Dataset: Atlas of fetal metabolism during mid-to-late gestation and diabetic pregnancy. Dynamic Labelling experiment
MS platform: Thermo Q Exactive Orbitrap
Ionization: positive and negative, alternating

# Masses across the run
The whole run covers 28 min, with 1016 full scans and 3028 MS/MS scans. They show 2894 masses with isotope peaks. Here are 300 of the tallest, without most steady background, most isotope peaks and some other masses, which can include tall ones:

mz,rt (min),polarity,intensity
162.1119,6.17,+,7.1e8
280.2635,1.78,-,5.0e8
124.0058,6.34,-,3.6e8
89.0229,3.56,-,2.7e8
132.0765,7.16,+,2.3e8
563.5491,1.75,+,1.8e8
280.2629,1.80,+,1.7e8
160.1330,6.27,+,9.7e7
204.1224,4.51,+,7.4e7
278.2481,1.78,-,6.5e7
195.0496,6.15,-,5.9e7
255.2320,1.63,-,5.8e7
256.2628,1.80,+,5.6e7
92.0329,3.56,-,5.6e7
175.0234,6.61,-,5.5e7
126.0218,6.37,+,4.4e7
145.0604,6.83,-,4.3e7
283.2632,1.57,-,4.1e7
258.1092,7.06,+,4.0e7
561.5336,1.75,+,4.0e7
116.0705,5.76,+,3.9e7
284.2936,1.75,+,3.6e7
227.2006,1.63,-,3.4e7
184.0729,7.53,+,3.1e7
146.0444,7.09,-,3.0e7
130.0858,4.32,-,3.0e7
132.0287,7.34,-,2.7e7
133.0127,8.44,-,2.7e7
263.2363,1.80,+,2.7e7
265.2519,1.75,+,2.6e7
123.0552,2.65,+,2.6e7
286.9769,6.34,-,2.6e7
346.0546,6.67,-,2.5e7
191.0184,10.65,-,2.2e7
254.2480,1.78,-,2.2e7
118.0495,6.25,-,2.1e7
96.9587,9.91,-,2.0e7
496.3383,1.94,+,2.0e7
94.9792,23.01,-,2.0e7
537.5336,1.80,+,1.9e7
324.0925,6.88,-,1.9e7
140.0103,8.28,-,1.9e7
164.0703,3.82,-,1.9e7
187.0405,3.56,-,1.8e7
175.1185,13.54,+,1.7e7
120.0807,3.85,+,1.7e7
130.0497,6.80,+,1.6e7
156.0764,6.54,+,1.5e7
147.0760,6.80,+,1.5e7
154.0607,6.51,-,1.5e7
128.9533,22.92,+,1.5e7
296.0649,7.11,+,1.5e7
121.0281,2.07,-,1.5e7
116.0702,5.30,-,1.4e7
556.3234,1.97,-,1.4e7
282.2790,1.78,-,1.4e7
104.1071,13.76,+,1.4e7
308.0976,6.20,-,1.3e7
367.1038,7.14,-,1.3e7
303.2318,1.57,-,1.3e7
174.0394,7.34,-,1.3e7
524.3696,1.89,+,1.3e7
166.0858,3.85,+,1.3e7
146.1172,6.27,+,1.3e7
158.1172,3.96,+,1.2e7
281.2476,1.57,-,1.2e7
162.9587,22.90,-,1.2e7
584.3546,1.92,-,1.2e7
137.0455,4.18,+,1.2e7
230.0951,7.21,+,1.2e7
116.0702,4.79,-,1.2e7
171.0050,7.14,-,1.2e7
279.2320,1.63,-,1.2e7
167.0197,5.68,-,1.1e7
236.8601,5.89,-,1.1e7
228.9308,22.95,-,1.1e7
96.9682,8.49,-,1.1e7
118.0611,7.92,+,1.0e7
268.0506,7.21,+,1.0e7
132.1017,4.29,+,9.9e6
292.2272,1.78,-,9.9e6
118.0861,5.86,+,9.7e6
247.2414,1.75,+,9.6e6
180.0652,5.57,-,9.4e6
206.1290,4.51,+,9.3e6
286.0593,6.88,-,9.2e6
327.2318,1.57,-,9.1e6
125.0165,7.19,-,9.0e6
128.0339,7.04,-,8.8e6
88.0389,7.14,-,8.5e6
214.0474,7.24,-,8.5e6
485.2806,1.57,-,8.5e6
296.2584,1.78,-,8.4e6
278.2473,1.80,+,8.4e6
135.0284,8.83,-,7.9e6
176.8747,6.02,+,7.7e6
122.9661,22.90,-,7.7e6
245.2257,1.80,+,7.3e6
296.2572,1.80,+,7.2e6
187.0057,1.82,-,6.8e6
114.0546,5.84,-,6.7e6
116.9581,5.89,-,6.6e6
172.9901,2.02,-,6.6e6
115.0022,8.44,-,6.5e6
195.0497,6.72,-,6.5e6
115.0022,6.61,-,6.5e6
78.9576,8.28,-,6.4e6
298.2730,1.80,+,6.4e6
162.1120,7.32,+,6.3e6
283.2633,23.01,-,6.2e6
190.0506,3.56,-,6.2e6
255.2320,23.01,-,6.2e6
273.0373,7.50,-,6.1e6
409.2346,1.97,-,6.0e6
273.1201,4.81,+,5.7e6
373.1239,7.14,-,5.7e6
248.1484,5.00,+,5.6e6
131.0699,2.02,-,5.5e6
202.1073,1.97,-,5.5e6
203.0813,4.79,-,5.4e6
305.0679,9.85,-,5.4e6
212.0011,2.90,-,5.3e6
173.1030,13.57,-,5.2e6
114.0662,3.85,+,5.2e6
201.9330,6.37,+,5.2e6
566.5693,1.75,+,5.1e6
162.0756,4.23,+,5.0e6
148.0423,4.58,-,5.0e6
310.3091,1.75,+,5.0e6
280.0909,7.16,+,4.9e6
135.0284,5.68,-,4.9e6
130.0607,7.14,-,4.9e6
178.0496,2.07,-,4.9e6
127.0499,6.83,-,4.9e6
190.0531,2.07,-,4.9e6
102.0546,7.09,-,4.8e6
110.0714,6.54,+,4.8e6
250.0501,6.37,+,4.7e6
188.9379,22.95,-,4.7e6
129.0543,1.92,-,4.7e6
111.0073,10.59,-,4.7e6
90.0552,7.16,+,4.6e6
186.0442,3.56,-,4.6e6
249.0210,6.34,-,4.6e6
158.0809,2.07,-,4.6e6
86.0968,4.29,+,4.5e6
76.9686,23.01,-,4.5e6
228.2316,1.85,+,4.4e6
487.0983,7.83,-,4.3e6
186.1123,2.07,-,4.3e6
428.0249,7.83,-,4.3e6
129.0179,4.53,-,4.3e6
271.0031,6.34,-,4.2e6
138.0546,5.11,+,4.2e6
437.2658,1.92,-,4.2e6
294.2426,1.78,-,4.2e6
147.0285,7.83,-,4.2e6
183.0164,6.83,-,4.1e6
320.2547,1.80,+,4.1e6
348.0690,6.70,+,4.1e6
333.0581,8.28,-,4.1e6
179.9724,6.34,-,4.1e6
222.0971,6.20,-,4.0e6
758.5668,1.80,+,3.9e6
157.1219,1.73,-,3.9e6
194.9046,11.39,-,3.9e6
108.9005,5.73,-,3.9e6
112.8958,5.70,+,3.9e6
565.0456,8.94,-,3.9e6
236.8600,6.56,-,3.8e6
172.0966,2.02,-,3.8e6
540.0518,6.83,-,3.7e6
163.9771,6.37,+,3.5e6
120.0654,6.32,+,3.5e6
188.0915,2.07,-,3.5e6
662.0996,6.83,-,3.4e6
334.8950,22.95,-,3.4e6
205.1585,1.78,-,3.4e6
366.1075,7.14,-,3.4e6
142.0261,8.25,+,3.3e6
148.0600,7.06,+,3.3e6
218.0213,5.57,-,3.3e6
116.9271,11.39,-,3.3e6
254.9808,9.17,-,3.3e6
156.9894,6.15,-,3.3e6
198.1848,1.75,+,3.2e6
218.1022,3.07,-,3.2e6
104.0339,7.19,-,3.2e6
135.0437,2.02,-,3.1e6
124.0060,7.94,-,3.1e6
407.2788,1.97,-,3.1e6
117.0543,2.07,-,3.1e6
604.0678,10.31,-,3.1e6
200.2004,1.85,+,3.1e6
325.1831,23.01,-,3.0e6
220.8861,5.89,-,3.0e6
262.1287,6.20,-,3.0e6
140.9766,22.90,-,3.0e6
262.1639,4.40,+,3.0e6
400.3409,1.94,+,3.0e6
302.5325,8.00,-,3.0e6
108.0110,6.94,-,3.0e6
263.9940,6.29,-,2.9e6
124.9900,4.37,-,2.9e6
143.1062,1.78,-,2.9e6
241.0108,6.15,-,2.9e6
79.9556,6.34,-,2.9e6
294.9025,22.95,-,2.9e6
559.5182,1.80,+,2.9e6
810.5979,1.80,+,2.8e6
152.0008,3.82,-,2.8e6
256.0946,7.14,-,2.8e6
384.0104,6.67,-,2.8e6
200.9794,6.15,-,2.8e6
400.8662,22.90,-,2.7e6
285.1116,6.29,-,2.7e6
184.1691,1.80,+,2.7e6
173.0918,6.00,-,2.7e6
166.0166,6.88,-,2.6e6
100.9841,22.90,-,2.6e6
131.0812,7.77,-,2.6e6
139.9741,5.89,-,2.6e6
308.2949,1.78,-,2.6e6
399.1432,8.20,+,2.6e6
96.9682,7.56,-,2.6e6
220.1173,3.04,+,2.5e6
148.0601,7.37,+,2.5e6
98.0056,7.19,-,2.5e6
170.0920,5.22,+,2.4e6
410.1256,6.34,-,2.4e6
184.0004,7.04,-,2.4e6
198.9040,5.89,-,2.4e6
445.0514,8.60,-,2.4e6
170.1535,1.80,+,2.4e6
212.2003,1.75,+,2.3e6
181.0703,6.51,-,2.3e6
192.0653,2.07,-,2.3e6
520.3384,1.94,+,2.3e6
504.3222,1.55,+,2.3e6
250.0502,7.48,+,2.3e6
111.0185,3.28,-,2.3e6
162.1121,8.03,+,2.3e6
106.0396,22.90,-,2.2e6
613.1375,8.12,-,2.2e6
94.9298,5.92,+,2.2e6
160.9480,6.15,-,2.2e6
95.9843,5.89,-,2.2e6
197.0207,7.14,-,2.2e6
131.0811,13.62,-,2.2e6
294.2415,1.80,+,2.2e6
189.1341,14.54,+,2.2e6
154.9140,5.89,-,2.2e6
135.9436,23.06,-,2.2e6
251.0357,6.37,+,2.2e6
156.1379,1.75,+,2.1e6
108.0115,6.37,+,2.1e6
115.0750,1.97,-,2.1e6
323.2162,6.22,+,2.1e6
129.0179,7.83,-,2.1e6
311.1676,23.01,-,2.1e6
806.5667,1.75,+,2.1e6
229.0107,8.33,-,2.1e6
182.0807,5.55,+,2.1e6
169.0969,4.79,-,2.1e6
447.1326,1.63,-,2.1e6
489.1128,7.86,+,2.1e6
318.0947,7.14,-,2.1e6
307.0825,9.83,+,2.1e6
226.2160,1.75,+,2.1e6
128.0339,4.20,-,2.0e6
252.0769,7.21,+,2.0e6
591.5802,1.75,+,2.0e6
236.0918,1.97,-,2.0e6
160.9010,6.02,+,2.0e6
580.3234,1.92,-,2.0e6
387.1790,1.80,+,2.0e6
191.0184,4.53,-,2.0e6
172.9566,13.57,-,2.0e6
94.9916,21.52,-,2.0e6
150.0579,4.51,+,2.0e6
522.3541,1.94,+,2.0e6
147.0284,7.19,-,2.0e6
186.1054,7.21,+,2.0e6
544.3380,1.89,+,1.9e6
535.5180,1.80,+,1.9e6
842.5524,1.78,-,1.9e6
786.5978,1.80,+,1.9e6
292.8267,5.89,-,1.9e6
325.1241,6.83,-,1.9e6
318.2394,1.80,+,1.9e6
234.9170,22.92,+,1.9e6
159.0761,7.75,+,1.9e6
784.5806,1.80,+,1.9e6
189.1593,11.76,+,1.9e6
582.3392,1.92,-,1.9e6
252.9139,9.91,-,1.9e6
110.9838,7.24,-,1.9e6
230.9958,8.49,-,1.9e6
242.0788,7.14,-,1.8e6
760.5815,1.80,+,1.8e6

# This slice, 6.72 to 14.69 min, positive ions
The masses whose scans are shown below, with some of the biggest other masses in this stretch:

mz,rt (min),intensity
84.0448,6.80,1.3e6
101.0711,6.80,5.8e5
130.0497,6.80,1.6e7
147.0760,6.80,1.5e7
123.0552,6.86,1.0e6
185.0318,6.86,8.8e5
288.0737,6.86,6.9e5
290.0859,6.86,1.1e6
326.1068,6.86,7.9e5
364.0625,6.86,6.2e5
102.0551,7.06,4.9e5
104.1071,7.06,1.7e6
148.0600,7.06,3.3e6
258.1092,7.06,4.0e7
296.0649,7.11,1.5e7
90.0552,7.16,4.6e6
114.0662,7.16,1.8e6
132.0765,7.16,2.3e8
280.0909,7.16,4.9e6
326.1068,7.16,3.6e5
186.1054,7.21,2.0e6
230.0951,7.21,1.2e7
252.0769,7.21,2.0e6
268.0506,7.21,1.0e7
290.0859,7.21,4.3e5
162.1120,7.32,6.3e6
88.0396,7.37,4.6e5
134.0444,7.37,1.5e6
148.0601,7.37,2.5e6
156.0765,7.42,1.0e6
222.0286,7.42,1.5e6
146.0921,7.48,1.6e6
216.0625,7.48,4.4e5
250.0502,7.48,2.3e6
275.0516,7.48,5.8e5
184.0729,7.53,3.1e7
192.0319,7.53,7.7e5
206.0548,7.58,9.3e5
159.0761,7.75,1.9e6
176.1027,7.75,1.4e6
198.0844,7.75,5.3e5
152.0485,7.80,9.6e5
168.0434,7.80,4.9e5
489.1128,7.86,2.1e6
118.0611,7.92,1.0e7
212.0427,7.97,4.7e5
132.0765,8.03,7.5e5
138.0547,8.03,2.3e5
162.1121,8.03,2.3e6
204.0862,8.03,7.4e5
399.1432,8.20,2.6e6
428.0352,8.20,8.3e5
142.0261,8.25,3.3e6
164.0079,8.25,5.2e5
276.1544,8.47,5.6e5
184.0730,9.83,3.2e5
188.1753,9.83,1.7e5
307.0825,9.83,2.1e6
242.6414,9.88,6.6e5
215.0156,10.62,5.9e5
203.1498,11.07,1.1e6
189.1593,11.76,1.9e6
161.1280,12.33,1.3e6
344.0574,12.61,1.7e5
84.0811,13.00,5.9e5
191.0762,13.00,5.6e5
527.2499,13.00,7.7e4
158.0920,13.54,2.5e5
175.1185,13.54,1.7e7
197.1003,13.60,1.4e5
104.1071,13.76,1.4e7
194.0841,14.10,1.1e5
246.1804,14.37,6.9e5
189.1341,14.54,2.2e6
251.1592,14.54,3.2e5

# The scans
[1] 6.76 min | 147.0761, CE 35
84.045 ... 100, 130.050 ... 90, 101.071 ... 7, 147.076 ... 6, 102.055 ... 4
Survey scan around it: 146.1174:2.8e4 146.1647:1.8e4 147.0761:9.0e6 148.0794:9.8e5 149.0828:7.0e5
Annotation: [M+H]+ of C5H10N2O3: Glutamine, NC(=O)CCC(N)C(=O)O.
Possible structures for C5H10N2O3 [M+H]+ (probability):
Glutamine, NC(=O)CCC(N)C(=O)O (91%)
something else (9%)
Fragment ions:
84.045 C4H6NO+ (loss of CH5NO2)
101.071 C4H9N2O+ (loss of CH2O2)
130.050 C5H8NO3+ (loss of NH3)
147.076 C5H11N2O3+ (precursor)

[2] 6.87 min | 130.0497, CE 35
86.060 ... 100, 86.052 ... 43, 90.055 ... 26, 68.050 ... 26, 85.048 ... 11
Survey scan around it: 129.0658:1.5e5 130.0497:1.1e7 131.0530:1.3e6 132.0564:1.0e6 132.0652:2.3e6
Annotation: Appears at about the same time as scan 1, and together they fit one molecule, C5H10N2O3, as [M+H]+ there and [M+H-NH3]+ here. The ion is then C5H8NO3+.
Possible structures for C5H7NO3 [M+H]+ (probability):
2,3-dihydro-1H-pyrrol-5-yl hydrogen carbonate, O=C(O)OC1=CCCN1 (17%)
3-hydroxy-7-oxa-1-azabicyclo[3.2.0]heptan-6-one, O=C1ON2CC(O)CC12 (6%)
4,5,6,6a-tetrahydro-3aH-[1,3]dioxolo[4,5-c]pyrrol-2-one, O=C1OC2CNCC2O1 (4%)
something else (73%)
Fragment ions:
68.050 C4H6N+ (loss of CH2O3)
86.060 C4H8NO+ (loss of CO2)

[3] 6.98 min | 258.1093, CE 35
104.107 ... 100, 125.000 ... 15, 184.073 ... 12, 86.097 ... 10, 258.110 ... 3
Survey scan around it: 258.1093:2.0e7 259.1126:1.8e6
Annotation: [M]+ of Glycero-3-phosphocholine (C8H21NO6P); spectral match. C[N+](C)(C)CCOP(=O)(O)OCC(O)CO.
Fragment ions:
86.097 C5H12N+
104.107 C5H14NO+
125.000 C2H6O4P+
184.073 C5H15NO4P+ (loss of C3H6O2)
258.110 C8H21NO6P+ (precursor)

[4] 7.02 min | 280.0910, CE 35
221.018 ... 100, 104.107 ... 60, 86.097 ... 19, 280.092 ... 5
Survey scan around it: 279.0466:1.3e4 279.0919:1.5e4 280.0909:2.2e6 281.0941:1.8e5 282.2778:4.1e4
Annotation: [M+Na]+ of C8H20NO6P: Glycero-3-phosphocholine, C[N+](C)(C)CCOP(=O)([O-])OCC(O)CO.
Possible structures for C8H20NO6P [M+Na]+ (probability):
Glycero-3-phosphocholine, C[N+](C)(C)CCOP(=O)([O-])OCC(O)CO (98%)
something else (2%)
Fragment ions:
86.097 C5H12N+
104.107 C5H14NO+ choline
221.018 C5H11NaO6P+ (*CCOP(=O)([O-])OCC(O)CO)
280.092 C8H20NNaO6P+ (precursor)

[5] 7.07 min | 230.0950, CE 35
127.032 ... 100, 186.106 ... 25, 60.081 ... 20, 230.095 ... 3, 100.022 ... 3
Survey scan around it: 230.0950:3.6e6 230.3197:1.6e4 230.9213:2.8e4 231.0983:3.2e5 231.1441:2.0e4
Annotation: Level 2: Ergothioneine | C9H15N3O2S | [M+H]+ | c1[nH]c(=S)[nH]c1CC(C(=O)[O-])[N+](C)(C)C.
Fragment ions:
60.081 C3H10N+ protonated trimethylamine
100.022 C4H6NS+
127.032 C5H7N2S+
186.106 C8H16N3S+ (loss of CO2)
230.095 C9H16N3O2S+ (precursor)

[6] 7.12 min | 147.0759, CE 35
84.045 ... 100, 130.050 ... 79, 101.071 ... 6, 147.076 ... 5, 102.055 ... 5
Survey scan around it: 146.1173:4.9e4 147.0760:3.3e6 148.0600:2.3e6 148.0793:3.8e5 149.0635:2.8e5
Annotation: [M+H]+ of C5H10N2O3: Glutamine, NC(=O)CCC(N)C(=O)O. Class: Carboxylic acids and derivatives.
Possible structures for C5H10N2O3 [M+H]+ (probability):
Glutamine, NC(=O)CCC(N)C(=O)O (91%)
something else (9%)
Fragment ions:
84.045 C4H6NO+ (loss of CH5NO2)
101.071 C4H9N2O+ (loss of CH2O2)
102.055 C4H8NO2+ (loss of CH3NO)
130.050 C5H8NO3+ (loss of NH3)
147.076 C5H11N2O3+ (precursor)

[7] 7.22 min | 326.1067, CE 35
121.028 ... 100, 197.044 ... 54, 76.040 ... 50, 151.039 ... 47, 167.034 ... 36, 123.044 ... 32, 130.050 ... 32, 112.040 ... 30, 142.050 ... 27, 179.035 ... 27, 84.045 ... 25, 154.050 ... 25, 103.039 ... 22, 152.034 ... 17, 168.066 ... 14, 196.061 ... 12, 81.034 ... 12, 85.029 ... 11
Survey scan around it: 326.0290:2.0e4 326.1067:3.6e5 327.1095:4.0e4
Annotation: Putatively N-Glycolylneuraminic acid (C11H19NO10, [M+H]+): O=C(CO)NC1C(O)CC(O)(C(=O)O)OC1C(O)C(O)CO.
Fragment ions:
76.040 C2H6NO2+
84.045 C4H6NO+
103.039 C4H7O3+
112.040 C5H6NO2+
121.028 C7H5O2+
123.044 C7H7O2+
130.050 C5H8NO3+
142.050 C6H8NO3+
151.039 C8H7O3+
152.034 C7H6NO3+
154.050 C7H8NO3+
167.034 C8H7O4+
168.066 C8H10NO3+
179.035 C9H7O4+
196.061 C9H10NO4+
197.044 C9H9O5+

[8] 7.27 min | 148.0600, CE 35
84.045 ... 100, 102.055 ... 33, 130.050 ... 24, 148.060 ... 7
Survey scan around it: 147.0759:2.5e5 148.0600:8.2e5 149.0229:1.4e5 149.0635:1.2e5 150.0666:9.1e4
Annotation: [M+H]+, C5H9NO4, NC(CCC(=O)O)C(=O)O, glutamic acid [level 2].
Fragment ions:
84.045 C4H6NO+ (loss of CH2O2 + H2O)
102.055 C4H8NO2+ (loss of CH2O2)
130.050 C5H8NO3+ (loss of H2O)
148.060 C5H10NO4+ (precursor)

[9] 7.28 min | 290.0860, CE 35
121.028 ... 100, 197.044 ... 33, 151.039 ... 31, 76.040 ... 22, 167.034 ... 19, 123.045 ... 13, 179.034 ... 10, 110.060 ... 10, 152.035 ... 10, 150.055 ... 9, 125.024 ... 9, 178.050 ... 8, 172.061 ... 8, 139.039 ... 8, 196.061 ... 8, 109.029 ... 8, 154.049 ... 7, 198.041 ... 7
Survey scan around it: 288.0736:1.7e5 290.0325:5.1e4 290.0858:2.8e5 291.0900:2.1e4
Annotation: Appears at about the same time as scan 7, and together they fit one molecule, C11H19NO10, as [M+H]+ there and [M+H-2H2O]+ here. The ion is then C11H16NO8+.
Fragment ions:
76.040 C2H6NO2+
110.060 C6H8NO+
121.028 C7H5O2+
123.045 C7H7O2+
125.024 C6H5O3+
139.039 C7H7O3+
150.055 C8H8NO2+
151.039 C8H7O3+
152.035 C7H6NO3+
154.049 C7H8NO3+
167.034 C8H7O4+
172.061 C7H10NO4+
178.050 C9H8NO3+
179.034 C9H7O4+
196.061 C9H10NO4+ (loss of C2H6O4)
197.044 C9H9O5+ (loss of C2H7NO3)
198.041 C8H8NO5+ (loss of C3H8O3)

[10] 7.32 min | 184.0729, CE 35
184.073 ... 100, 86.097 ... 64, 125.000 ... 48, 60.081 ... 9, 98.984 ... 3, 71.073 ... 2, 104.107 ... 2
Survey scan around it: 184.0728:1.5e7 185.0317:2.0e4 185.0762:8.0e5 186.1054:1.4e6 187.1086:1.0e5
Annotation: The ion is C5H15NO4P+.
Fragment ions:
60.081 C3H10N+
86.097 C5H12N+ (loss of H3PO4)
98.984 H4O4P+ (loss of C5H11N)
125.000 C2H6O4P+ (loss of C3H9N)
184.073 C5H15NO4P+ (precursor)

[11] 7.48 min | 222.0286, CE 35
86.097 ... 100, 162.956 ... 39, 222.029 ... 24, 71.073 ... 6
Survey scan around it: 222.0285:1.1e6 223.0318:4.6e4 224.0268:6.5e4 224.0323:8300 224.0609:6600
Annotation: [M+K]+ of C5H14NO4P: Phosphocholine, C[N+](C)(C)CCOP(=O)([O-])O.
Possible structures for C5H14NO4P [M+K]+ (probability):
Phosphocholine, C[N+](C)(C)CCOP(=O)([O-])O (92%)
something else (8%)
Fragment ions:
86.097 C5H12N+
162.956 C2H5KO4P+ (loss of C3H9N)
222.029 C5H14KNO4P+ (precursor)

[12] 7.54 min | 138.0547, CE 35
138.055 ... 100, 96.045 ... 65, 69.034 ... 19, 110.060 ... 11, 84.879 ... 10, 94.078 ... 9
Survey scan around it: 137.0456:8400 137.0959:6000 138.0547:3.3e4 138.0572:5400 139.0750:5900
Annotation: The ion is C7H8NO2+.
Fragment ions:
69.034 C4H5O+ (loss of C3H3NO)
96.045 C5H6NO+ (loss of C2H2O)
110.060 C6H8NO+ (loss of CO)
138.055 C7H8NO2+ (precursor)

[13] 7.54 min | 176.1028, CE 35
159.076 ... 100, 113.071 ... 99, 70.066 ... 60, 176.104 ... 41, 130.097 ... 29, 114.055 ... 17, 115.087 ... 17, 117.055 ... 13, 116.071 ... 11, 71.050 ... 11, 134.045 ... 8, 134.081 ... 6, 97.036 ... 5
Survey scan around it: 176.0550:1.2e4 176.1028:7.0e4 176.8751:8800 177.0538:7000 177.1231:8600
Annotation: Citrulline, C6H13N3O3, [M+H]+, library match (level 2). SMILES NC(=O)NCCCC(N)C(=O)O.
Fragment ions:
70.066 C4H8N+
113.071 C5H9N2O+ (loss of CH5NO2)
114.055 C5H8NO2+ (loss of CH6N2O)
115.087 C5H11N2O+ (loss of CH3NO2)
116.071 C5H10NO2+ (*CCCC(N)C(=O)O)
130.097 C5H12N3O+ (loss of CH2O2)
159.076 C6H11N2O3+ (loss of NH3)
176.104 C6H14N3O3+ (precursor)

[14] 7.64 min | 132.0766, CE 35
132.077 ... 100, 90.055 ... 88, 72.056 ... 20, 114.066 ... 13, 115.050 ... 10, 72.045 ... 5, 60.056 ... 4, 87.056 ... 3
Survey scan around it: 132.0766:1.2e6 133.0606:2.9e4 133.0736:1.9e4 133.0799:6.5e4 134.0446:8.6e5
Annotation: C4H9N3O2, seen as [M+H]+. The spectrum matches Creatine, CN(CC(=O)O)C(=N)N (MSI level 2). Alternative with the same formula: 3-Guanidinopropionic acid (N=C(N)NCCC(=O)O).
Fragment ions:
87.056 C3H7N2O+ (loss of CH3NO)
90.055 C3H8NO2+ (loss of CH2N2)
114.066 C4H8N3O+ (loss of H2O)
115.050 C4H7N2O2+ (loss of NH3)
132.077 C4H10N3O2+ (precursor)

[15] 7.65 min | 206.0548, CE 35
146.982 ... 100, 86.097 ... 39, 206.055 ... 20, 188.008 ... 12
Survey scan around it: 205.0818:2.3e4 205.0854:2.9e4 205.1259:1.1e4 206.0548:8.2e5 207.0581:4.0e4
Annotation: Likely Phosphocholine, C[N+](C)(C)CCOP(=O)([O-])O (C5H14NO4P, [M+Na]+).
Possible structures for C5H14NO4P [M+Na]+ (probability):
Phosphocholine, C[N+](C)(C)CCOP(=O)([O-])O (89%)
something else (11%)
Fragment ions:
86.097 C5H12N+
146.982 C2H5NaO4P+ (loss of C3H9N)
206.055 C5H14NNaO4P+ (precursor)

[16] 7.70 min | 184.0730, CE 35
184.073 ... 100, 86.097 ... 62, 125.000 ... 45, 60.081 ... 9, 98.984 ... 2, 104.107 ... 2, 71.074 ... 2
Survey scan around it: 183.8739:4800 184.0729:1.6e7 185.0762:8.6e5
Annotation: Comes out with scan 15, and the two masses fit one molecule, C5H14NO4P, as [M+Na]+ there and [M+H]+ here. The ion is then C5H15NO4P+.
Fragment ions:
60.081 C3H10N+
86.097 C5H12N+ (loss of H3PO4)
125.000 C2H6O4P+ (loss of C3H9N)
184.073 C5H15NO4P+ (precursor)

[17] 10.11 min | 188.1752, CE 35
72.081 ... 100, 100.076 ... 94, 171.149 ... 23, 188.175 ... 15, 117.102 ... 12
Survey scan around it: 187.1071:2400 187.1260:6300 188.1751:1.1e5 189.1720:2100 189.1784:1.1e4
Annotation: Tentatively N1-Acetylspermidine, CC(=O)NCCCNCCCCN (C9H21N3O, [M+H]+).
Possible structures for C9H21N3O [M+H]+ (probability):
N1-Acetylspermidine, CC(=O)NCCCNCCCCN (52%)
N8-Acetylspermidine, CC(=O)NCCCCNCCCN (6%)
something else (42%)
Fragment ions:
72.081 C4H10N+
100.076 C5H10NO+ (loss of C4H12N2)
117.102 C5H13N2O+ (loss of C4H9N)
171.149 C9H19N2O+ (loss of NH3)
188.175 C9H22N3O+ (precursor)

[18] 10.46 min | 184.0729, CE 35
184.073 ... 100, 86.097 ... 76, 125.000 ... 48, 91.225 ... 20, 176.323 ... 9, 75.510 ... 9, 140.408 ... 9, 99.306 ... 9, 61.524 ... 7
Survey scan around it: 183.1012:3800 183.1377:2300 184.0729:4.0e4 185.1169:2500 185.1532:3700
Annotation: The ion is C5H15NO4P+.
Fragment ions:
86.097 C5H12N+ (loss of H3PO4)
125.000 C2H6O4P+ (loss of C3H9N)
184.073 C5H15NO4P+ (precursor)

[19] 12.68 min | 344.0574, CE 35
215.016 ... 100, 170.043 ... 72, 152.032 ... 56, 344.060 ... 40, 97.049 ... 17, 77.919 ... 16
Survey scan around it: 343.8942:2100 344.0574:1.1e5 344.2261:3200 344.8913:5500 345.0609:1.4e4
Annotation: Tentative composition C11H15NNaO10+.
Fragment ions:
152.032 C5H7NNaO3+
170.043 C5H9NNaO4+
215.016 C6H8NaO7+
344.060 C11H15NNaO10+ (precursor)

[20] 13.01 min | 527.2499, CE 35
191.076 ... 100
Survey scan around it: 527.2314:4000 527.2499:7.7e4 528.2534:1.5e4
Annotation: Tentative formulas, best first: C33H36FN2OS+, score 0.86; C28H36FN4O3S+, score 0.08. Top candidate: [M+H]+ of C33H35FN2OS. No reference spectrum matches.

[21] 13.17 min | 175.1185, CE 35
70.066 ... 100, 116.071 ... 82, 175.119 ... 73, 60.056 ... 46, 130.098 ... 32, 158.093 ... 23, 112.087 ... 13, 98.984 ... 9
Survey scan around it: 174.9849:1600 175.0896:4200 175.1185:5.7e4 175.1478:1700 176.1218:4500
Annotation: [M+H]+, C6H14N4O2, N=C(N)NCCCC(N)C(=O)O, Arginine [level 2].
Fragment ions:
70.066 C4H8N+
112.087 C5H10N3+ (loss of CH5NO2)
116.071 C5H10NO2+ (*CCCC(N)C(=O)O)
130.098 C5H12N3O+ (loss of CH3NO)
158.093 C6H12N3O2+ (loss of NH3)
175.119 C6H15N4O2+ (precursor)

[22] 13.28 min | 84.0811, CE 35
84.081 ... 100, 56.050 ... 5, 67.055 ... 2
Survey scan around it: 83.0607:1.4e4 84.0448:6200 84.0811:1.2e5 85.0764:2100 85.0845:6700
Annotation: The ion is C5H10N+.
Possible structures (probability):
1,2,3,6-Tetrahydropyridine, C1=CCNCC1 as [M+H]+ (23%)
Pentanenitrile, CCCCC#N as [M+H]+ (7%)
Prolinol, OCC1CCCN1 as [M+H-H2O]+ (3%)
something else (67%)
Fragment ions:
56.050 C3H6N+ (loss of C2H4)
67.055 C5H7+ (loss of NH3)
84.081 C5H10N+ (precursor)

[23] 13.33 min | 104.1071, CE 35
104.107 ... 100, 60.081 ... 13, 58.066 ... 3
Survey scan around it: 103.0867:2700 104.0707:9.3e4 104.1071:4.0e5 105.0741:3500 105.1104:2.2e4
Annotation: The ion is C5H14NO+.
Fragment ions:
58.066 C3H8N+ (loss of C2H6O)
60.081 C3H10N+ (loss of C2H4O)
104.107 C5H14NO+ (precursor)

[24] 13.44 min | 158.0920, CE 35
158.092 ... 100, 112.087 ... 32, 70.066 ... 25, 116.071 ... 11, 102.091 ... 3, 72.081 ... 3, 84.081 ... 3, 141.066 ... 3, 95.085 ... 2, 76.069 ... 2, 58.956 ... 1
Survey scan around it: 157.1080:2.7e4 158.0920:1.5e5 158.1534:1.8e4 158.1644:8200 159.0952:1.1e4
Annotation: This mass peaks at the same time as that of scan 21, and the two masses fit one molecule, C6H14N4O2, as [M+H]+ there and [M+H-NH3]+ here. So this ion is probably C6H12N3O2+.
Possible structures for C6H11N3O2 [M+H]+ (probability):
NC1=NCCCC(C(=O)O)N1 (16%)
something else (84%)
Fragment ions:
70.066 C4H8N+ (loss of C2H4N2O2)
72.081 C4H10N+ (loss of C2H2N2O2)
84.081 C5H10N+ (loss of CH2N2O2)
102.091 C5H12NO+ (loss of CN2O)
112.087 C5H10N3+ (loss of CH2O2)
116.071 C5H10NO2+ (loss of CH2N2)
141.066 C6H9N2O2+ (loss of NH3)
158.092 C6H12N3O2+ (precursor)

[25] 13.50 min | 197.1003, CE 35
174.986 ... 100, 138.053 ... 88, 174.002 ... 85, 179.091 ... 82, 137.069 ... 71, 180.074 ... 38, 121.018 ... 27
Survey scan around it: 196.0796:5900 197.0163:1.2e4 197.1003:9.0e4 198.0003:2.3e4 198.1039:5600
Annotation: This mass peaks at the same time as that of scan 21, and together they fit one molecule, C6H14N4O2, as [M+H]+ there and [M+Na]+ here. Likely Arginine, NC(N)=NCCCC(N)C(=O)O (C6H14N4O2, [M+Na]+).
Possible structures for C6H14N4O2 [M+Na]+ (probability):
Arginine, NC(N)=NCCCC(N)C(=O)O (89%)
something else (11%)
Fragment ions:
137.069 C5H10N2NaO+ (loss of CH4N2O)
138.053 C5H9NNaO2+ (loss of CH5N3)
179.091 C6H12N4NaO+ (loss of H2O)
180.074 C6H11N3NaO2+ (loss of NH3)

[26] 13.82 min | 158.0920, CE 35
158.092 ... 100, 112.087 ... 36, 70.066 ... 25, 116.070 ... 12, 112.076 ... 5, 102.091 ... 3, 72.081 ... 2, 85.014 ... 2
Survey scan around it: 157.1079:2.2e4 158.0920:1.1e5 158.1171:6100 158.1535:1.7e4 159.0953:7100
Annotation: This mass peaks at the same time as that of scan 21, and together they fit one molecule, C6H14N4O2, as [M+H]+ there and [M+H-NH3]+ here. So this ion is probably C6H12N3O2+.
Fragment ions:
70.066 C4H8N+ (loss of C2H4N2O2)
72.081 C4H10N+ (loss of C2H2N2O2)
102.091 C5H12NO+ (loss of CN2O)
112.087 C5H10N3+ (loss of CH2O2)
116.070 C5H10NO2+ (loss of CH2N2)
158.092 C6H12N3O2+ (precursor)

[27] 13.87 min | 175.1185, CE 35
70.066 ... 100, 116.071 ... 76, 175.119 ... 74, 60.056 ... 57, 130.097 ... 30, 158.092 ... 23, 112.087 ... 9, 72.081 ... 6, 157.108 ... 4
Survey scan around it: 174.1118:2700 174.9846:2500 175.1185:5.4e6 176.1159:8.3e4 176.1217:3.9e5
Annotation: [M+H]+ of Arginine (C6H14N4O2); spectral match. N=C(N)NCCCC(N)C(=O)O.
Fragment ions:
70.066 C4H8N+
72.081 C4H10N+
112.087 C5H10N3+ (loss of CH5NO2)
116.071 C5H10NO2+ (*CCCC(N)C(=O)O)
130.097 C5H12N3O+ (loss of CH3NO)
157.108 C6H13N4O+ (loss of H2O)
158.092 C6H12N3O2+ (loss of NH3)
175.119 C6H15N4O2+ (precursor)

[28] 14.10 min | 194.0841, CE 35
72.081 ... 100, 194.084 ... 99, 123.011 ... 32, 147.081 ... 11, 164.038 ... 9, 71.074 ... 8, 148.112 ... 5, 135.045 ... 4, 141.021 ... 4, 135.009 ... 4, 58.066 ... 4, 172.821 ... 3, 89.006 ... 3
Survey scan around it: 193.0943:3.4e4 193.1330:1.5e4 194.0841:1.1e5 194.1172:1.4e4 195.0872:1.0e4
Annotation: Tentative composition C7H16NO3S+.
Fragment ions:
72.081 C4H10N+
123.011 C3H7O3S+ (loss of C4H9N)
164.038 C5H10NO3S+ (loss of C2H6)
194.084 C7H16NO3S+ (precursor)

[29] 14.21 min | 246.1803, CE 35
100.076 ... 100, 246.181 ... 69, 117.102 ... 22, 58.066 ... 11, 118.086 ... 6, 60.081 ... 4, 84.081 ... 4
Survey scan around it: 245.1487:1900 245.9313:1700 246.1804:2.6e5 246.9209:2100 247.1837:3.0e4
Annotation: Likely formula C11H24N3O3 ([M]+, ion C11H24N3O3+).
Possible structures for C11H24N3O3 [M]+ (probability):
C[N+](C)(C)CC(=O)NCCCCC(N)C(=O)O (22%)
C[N+](C)(C)CC(=O)NC(CCCCN)C(=O)O (in silico) (12%)
something else (66%)
Fragment ions:
58.066 C3H8N+
60.081 C3H10N+
100.076 C5H10NO+
117.102 C5H13N2O+
118.086 C5H12NO2+
246.181 C11H24N3O3+ (precursor)

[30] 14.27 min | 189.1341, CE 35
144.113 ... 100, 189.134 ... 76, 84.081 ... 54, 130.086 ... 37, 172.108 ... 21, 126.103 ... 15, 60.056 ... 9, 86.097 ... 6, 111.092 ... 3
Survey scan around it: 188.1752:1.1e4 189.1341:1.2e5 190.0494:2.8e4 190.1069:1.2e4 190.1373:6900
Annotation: Level 2: Homoarginine | C7H16N4O2 | [M+H]+ | C(N)(CCCCNC(=N)N)C(=O)O.
Fragment ions:
84.081 C5H10N+
86.097 C5H12N+
111.092 C6H11N2+ (loss of CH6N2O2)
126.103 C6H12N3+ (loss of CH5NO2)
130.086 C6H12NO2+ (*CCCCC(N)C(=O)O)
144.113 C6H14N3O+ (loss of CH3NO)
172.108 C7H14N3O2+ (loss of NH3)
189.134 C7H17N4O2+ (precursor)

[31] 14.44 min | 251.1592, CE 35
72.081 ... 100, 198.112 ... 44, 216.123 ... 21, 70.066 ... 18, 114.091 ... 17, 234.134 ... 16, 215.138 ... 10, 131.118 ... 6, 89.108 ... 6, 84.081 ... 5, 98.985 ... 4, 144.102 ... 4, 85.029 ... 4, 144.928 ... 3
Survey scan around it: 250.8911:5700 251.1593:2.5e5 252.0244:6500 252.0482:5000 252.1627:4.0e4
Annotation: Likely formula C10H22N2O5 ([M+H]+, ion C10H23N2O5+). Class: Organooxygen compounds.
Possible structures for C10H22N2O5 [M+H]+ (probability):
NCCCCNCC(=O)C(O)C(O)C(O)CO (in silico) (5%)
NCCCCNC1C(O)OC(CO)C(O)C1O (in silico) (4%)
NCCCCNCC1(O)OC(CO)C(O)C1O (in silico) (4%)
NCCCCNC(C=O)C(O)C(O)C(O)CO (in silico) (3%)
something else (84%)
Fragment ions:
70.066 C4H8N+
72.081 C4H10N+
84.081 C5H10N+
89.108 C4H13N2+
114.091 C6H12NO+
131.118 C6H15N2O+
198.112 C10H16NO3+ (loss of 2 H2O + NH3)
215.138 C10H19N2O3+ (loss of 2 H2O)
216.123 C10H18NO4+ (loss of H2O + NH3)
234.134 C10H20NO5+ (loss of NH3)

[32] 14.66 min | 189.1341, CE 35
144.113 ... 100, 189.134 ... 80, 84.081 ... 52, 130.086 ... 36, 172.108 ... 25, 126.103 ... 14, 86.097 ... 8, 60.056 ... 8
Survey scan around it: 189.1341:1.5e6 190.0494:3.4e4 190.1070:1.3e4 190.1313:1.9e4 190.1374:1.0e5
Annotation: C7H16N4O2, seen as [M+H]+. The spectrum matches Homoarginine, N=C(N)NCCCCC(N)C(=O)O (MSI level 2).
Fragment ions:
84.081 C5H10N+
86.097 C5H12N+
126.103 C6H12N3+ (loss of CH5NO2)
130.086 C6H12NO2+ (*CCCCC(N)C(=O)O)
144.113 C6H14N3O+ (loss of CH3NO)
172.108 C7H14N3O2+ (loss of NH3)
189.134 C7H17N4O2+ (precursor)

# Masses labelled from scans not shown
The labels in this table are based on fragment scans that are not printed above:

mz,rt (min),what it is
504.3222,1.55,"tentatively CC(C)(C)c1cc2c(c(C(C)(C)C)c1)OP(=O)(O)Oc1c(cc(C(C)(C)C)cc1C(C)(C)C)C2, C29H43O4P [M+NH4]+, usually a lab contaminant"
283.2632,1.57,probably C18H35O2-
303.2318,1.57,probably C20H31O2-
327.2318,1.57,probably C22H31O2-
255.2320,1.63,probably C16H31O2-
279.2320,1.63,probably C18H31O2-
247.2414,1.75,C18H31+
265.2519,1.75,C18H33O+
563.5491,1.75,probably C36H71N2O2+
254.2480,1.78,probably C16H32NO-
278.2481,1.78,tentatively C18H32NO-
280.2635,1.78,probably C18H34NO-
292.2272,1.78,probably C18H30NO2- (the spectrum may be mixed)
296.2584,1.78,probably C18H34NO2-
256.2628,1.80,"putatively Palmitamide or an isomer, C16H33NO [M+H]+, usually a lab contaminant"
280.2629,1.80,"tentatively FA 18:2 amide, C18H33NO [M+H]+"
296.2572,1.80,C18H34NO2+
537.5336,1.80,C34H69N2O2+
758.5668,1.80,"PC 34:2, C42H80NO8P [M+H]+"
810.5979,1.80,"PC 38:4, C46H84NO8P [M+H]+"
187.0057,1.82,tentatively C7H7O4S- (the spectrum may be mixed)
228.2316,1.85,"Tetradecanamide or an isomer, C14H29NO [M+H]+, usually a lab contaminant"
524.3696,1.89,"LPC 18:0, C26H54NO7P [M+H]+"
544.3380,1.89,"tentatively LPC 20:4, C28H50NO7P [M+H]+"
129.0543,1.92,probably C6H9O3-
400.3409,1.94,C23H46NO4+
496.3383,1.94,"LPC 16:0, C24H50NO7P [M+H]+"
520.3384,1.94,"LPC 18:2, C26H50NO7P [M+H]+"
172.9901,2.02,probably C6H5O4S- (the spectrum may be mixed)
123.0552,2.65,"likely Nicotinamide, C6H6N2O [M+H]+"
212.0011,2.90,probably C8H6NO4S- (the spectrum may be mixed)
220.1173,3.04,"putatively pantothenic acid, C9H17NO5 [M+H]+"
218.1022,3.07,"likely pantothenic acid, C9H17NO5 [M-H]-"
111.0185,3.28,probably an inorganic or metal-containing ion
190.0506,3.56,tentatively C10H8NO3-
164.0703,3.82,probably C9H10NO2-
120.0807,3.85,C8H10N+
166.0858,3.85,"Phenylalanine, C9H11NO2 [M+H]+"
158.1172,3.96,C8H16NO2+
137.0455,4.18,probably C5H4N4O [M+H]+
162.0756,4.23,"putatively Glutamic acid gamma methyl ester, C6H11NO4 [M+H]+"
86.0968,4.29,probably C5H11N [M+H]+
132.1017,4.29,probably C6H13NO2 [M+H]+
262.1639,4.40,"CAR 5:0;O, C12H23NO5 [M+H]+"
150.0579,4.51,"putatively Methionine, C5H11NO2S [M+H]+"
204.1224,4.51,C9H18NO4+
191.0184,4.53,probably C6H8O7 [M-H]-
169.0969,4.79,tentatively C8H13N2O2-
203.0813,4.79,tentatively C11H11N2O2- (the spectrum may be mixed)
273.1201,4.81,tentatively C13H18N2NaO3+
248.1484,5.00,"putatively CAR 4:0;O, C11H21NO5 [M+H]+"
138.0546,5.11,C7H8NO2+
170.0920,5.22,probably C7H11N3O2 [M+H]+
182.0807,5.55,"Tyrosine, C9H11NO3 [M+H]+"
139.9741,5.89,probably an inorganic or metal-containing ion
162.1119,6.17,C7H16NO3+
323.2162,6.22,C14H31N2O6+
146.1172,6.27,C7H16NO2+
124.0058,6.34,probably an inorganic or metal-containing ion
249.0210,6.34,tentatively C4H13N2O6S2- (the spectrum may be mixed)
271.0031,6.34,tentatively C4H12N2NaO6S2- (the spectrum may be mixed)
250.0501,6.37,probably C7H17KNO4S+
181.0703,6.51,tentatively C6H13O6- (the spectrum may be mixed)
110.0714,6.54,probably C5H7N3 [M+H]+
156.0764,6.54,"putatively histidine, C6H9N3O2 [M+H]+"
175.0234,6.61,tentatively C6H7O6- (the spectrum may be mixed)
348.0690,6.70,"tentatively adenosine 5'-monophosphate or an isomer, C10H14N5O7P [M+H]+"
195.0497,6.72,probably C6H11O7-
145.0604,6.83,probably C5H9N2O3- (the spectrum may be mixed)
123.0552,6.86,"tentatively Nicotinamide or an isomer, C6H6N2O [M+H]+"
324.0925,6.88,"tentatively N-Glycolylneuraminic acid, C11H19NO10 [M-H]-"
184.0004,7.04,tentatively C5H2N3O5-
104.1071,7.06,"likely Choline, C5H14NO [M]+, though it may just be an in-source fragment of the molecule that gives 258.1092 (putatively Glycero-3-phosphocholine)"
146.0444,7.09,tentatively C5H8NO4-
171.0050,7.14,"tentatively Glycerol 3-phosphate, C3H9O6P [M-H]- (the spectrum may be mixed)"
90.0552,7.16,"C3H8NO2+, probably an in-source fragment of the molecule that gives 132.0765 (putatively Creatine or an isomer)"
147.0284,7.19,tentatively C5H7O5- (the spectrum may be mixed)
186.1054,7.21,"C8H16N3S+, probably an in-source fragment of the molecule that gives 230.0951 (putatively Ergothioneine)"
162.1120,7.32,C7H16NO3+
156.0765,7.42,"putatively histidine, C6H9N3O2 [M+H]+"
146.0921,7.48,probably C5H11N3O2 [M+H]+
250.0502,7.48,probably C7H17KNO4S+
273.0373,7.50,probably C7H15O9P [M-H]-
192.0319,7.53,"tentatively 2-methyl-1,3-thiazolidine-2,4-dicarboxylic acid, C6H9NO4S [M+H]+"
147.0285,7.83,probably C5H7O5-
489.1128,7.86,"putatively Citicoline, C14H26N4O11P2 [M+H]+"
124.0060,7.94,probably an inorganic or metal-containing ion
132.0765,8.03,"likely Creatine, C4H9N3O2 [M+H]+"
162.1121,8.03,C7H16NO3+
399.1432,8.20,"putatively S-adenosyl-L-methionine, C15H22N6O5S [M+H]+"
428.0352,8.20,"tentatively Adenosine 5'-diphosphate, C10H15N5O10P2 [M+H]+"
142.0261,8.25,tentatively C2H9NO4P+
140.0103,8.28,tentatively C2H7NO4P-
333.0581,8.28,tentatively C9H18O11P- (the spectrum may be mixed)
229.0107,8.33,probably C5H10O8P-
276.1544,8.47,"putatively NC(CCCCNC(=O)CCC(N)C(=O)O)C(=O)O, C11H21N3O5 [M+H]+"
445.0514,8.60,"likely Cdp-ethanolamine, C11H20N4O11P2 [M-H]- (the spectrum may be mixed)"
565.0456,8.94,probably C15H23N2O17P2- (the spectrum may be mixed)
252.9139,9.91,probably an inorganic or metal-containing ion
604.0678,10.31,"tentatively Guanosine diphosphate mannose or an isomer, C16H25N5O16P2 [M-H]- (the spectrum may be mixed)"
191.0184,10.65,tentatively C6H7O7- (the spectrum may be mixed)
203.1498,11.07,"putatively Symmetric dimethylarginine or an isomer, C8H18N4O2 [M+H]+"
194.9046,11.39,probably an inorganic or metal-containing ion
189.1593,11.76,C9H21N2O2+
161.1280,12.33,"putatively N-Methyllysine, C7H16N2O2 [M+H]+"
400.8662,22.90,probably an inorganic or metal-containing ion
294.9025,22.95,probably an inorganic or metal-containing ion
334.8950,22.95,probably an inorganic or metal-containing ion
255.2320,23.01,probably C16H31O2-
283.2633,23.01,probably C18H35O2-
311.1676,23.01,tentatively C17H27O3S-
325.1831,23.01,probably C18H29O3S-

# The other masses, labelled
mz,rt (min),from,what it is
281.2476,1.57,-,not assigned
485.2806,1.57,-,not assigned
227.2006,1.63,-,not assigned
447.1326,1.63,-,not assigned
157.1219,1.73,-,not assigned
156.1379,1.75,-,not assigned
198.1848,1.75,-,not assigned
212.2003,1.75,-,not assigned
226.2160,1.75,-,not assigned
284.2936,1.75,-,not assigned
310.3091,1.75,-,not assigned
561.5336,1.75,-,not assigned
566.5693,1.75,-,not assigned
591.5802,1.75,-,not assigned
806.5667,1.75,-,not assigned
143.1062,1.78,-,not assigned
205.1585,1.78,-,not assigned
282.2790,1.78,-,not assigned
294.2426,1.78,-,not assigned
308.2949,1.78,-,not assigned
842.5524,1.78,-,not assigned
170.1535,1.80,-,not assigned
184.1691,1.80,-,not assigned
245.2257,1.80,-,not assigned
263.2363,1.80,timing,probably [M+H-NH3]+ of the molecule that gives 280.2629 (tentatively FA 18:2 amide)
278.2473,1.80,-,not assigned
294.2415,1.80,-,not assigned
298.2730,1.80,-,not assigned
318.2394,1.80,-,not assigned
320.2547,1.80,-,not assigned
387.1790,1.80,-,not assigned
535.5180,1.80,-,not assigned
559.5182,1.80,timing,probably [2M+H]+ of the molecule that gives 280.2629 (tentatively FA 18:2 amide)
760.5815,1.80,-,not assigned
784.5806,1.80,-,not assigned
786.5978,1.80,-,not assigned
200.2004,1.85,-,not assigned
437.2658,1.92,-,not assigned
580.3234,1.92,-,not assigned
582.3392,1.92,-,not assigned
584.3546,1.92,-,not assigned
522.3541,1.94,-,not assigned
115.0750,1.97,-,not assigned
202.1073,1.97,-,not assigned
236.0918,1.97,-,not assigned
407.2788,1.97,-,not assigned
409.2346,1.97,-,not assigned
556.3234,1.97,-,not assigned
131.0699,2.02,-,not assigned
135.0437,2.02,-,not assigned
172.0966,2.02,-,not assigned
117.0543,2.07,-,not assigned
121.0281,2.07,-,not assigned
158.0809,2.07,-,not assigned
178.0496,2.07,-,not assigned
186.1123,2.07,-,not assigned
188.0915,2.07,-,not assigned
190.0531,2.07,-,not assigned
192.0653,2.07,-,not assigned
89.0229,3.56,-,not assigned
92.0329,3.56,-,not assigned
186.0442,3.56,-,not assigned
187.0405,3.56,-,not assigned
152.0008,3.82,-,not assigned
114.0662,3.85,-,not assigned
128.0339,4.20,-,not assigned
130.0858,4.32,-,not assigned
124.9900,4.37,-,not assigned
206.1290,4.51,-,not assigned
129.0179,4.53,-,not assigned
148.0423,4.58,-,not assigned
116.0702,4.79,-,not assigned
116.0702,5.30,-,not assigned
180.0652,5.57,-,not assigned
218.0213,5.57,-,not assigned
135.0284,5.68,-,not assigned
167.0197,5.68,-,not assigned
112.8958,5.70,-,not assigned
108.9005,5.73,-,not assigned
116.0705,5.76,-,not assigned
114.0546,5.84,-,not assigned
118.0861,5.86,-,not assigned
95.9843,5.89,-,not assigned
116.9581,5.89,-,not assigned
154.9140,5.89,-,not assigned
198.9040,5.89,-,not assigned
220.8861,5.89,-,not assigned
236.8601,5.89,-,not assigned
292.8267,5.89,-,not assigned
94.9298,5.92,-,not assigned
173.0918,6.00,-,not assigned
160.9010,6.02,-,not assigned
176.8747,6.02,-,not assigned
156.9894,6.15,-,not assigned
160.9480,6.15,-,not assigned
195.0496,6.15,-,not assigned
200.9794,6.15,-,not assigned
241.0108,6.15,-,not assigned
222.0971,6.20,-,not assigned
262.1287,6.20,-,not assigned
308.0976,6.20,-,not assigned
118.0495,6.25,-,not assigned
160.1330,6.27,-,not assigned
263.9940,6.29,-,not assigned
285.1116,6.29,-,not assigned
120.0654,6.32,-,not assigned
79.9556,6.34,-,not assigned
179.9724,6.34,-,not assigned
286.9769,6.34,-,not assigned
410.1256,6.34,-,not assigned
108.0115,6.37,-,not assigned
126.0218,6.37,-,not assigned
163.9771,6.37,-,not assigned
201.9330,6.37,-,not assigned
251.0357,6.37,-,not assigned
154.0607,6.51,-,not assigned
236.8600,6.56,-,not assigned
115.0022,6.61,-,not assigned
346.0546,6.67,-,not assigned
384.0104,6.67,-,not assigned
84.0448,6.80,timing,probably an in-source fragment of the molecule that gives 147.0760 (Glutamine)
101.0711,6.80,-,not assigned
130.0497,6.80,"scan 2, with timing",probably [M+H-NH3]+ of the molecule that gives 147.0760 (Glutamine)
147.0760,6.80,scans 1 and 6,"Glutamine, C5H10N2O3 [M+H]+"
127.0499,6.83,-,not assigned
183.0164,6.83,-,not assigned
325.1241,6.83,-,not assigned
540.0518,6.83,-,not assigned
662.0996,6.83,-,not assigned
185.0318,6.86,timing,probably [M+K]+ of the molecule that gives 147.0760 (Glutamine)
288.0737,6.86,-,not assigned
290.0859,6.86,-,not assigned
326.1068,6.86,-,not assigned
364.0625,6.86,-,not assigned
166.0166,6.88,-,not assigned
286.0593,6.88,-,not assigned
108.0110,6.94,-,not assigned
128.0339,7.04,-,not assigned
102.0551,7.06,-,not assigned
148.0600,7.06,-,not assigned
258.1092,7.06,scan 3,"putatively Glycero-3-phosphocholine, C8H21NO6P [M]+"
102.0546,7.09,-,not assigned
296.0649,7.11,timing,probably [M+K]+ of the molecule that gives 280.0909 (Glycero-3-phosphocholine)
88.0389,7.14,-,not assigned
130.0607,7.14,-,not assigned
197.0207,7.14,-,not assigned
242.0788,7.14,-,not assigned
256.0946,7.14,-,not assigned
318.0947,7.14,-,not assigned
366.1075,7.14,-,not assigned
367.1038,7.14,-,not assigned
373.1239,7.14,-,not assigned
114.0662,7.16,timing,probably [M+H-H2O]+ of the molecule that gives 132.0765 (putatively Creatine or an isomer)
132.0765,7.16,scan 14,"putatively Creatine or an isomer, C4H9N3O2 [M+H]+"
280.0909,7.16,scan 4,"Glycero-3-phosphocholine, C8H20NO6P [M+Na]+"
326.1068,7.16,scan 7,"putatively N-Glycolylneuraminic acid, C11H19NO10 [M+H]+"
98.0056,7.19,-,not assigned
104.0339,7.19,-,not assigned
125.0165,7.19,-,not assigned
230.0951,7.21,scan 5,"putatively Ergothioneine, C9H15N3O2S [M+H]+"
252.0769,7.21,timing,probably [M+Na]+ of the molecule that gives 230.0951 (putatively Ergothioneine)
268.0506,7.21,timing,probably [M+K]+ of the molecule that gives 230.0951 (putatively Ergothioneine)
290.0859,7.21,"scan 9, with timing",probably [M+H-2H2O]+ of the molecule that gives 326.1068 (putatively N-Glycolylneuraminic acid)
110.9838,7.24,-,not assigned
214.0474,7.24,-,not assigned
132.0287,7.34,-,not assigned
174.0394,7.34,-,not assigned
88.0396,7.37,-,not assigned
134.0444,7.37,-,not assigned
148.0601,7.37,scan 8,"putatively glutamic acid, C5H9NO4 [M+H]+"
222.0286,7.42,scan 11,"Phosphocholine, C5H14NO4P [M+K]+"
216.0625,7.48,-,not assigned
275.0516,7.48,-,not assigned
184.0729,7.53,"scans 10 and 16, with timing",probably [M+H]+ of the molecule that gives 206.0548 (likely Phosphocholine)
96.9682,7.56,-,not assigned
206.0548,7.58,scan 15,"likely Phosphocholine, C5H14NO4P [M+Na]+"
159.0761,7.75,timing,probably [M+H-NH3]+ of the molecule that gives 176.1027 (putatively Citrulline)
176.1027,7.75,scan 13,"putatively Citrulline, C6H13N3O3 [M+H]+"
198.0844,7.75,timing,probably [M+Na]+ of the molecule that gives 176.1027 (putatively Citrulline)
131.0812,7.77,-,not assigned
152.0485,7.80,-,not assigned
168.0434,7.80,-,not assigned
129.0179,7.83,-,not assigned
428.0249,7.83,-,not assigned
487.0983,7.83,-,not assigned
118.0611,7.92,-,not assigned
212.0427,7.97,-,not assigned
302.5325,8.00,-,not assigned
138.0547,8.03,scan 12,C7H8NO2+
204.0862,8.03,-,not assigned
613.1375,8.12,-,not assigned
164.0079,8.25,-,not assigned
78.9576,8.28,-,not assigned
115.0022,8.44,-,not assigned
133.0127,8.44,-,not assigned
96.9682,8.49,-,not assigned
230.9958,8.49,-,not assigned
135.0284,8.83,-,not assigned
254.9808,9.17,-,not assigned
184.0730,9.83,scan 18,C5H15NO4P+
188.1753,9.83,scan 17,"tentatively N1-Acetylspermidine, C9H21N3O [M+H]+"
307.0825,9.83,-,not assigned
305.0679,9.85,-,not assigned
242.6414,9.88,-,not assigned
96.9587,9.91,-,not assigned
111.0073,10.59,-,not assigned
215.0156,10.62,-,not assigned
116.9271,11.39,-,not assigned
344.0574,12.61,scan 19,tentatively C11H15NNaO10+
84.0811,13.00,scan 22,C5H10N+
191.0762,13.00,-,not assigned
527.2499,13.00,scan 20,not assigned
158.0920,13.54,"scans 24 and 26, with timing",probably [M+H-NH3]+ of the molecule that gives 175.1185 (putatively Arginine)
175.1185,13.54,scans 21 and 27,"putatively Arginine, C6H14N4O2 [M+H]+"
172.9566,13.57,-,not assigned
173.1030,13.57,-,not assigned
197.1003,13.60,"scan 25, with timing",probably [M+Na]+ of the molecule that gives 175.1185 (putatively Arginine)
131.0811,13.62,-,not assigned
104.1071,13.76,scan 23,C5H14NO+
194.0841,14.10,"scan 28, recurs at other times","tentatively C7H16NO3S+ (perhaps background, or a peak's tail)"
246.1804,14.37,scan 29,probably C11H24N3O3 [M]+
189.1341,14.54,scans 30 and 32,"putatively Homoarginine, C7H16N4O2 [M+H]+"
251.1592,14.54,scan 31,probably C10H22N2O5 [M+H]+
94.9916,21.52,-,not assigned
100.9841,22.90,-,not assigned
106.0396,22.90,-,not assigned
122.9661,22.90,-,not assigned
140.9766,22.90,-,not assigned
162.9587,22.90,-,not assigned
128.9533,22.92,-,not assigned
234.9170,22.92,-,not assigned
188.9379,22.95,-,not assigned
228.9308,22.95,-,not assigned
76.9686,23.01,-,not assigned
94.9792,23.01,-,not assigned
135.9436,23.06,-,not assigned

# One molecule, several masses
- At 1.80 min, 3 masses probably come from one molecule, tentatively FA 18:2 amide (C18H33NO): 280.2629 [M+H]+, 559.5182 [2M+H]+ and 263.2363 [M+H-NH3]+.
- At 6.80 min, 4 masses probably come from one molecule, Glutamine (C5H10N2O3): 147.0760 [M+H]+, 185.0318 [M+K]+, 130.0497 [M+H-NH3]+ and 84.0448 fragment.
- At 7.16 min, 3 masses probably come from one molecule, putatively Creatine or an isomer (C4H9N3O2): 132.0765 [M+H]+, 114.0662 [M+H-H2O]+ and 90.0552 fragment.
- At 7.16 min, 2 masses probably come from one molecule, Glycero-3-phosphocholine (C8H20NO6P): 280.0909 [M+Na]+ and 296.0649 [M+K]+.
- At 7.16 min, 2 masses probably come from one molecule, putatively N-Glycolylneuraminic acid (C11H19NO10): 326.1068 [M+H]+ and 290.0859 [M+H-2H2O]+.
- At 7.21 min, 4 masses probably come from one molecule, putatively Ergothioneine (C9H15N3O2S): 230.0951 [M+H]+, 252.0769 [M+Na]+, 268.0506 [M+K]+ and 186.1054 fragment.
- At 7.58 min, 2 masses probably come from one molecule, likely Phosphocholine (C5H14NO4P): 206.0548 [M+Na]+ and 184.0729 [M+H]+.
- At 7.75 min, 3 masses probably come from one molecule, putatively Citrulline (C6H13N3O3): 176.1027 [M+H]+, 198.0844 [M+Na]+ and 159.0761 [M+H-NH3]+.
- At 13.54 min, 3 masses probably come from one molecule, putatively Arginine (C6H14N4O2): 175.1185 [M+H]+, 197.1003 [M+Na]+ and 158.0920 [M+H-NH3]+.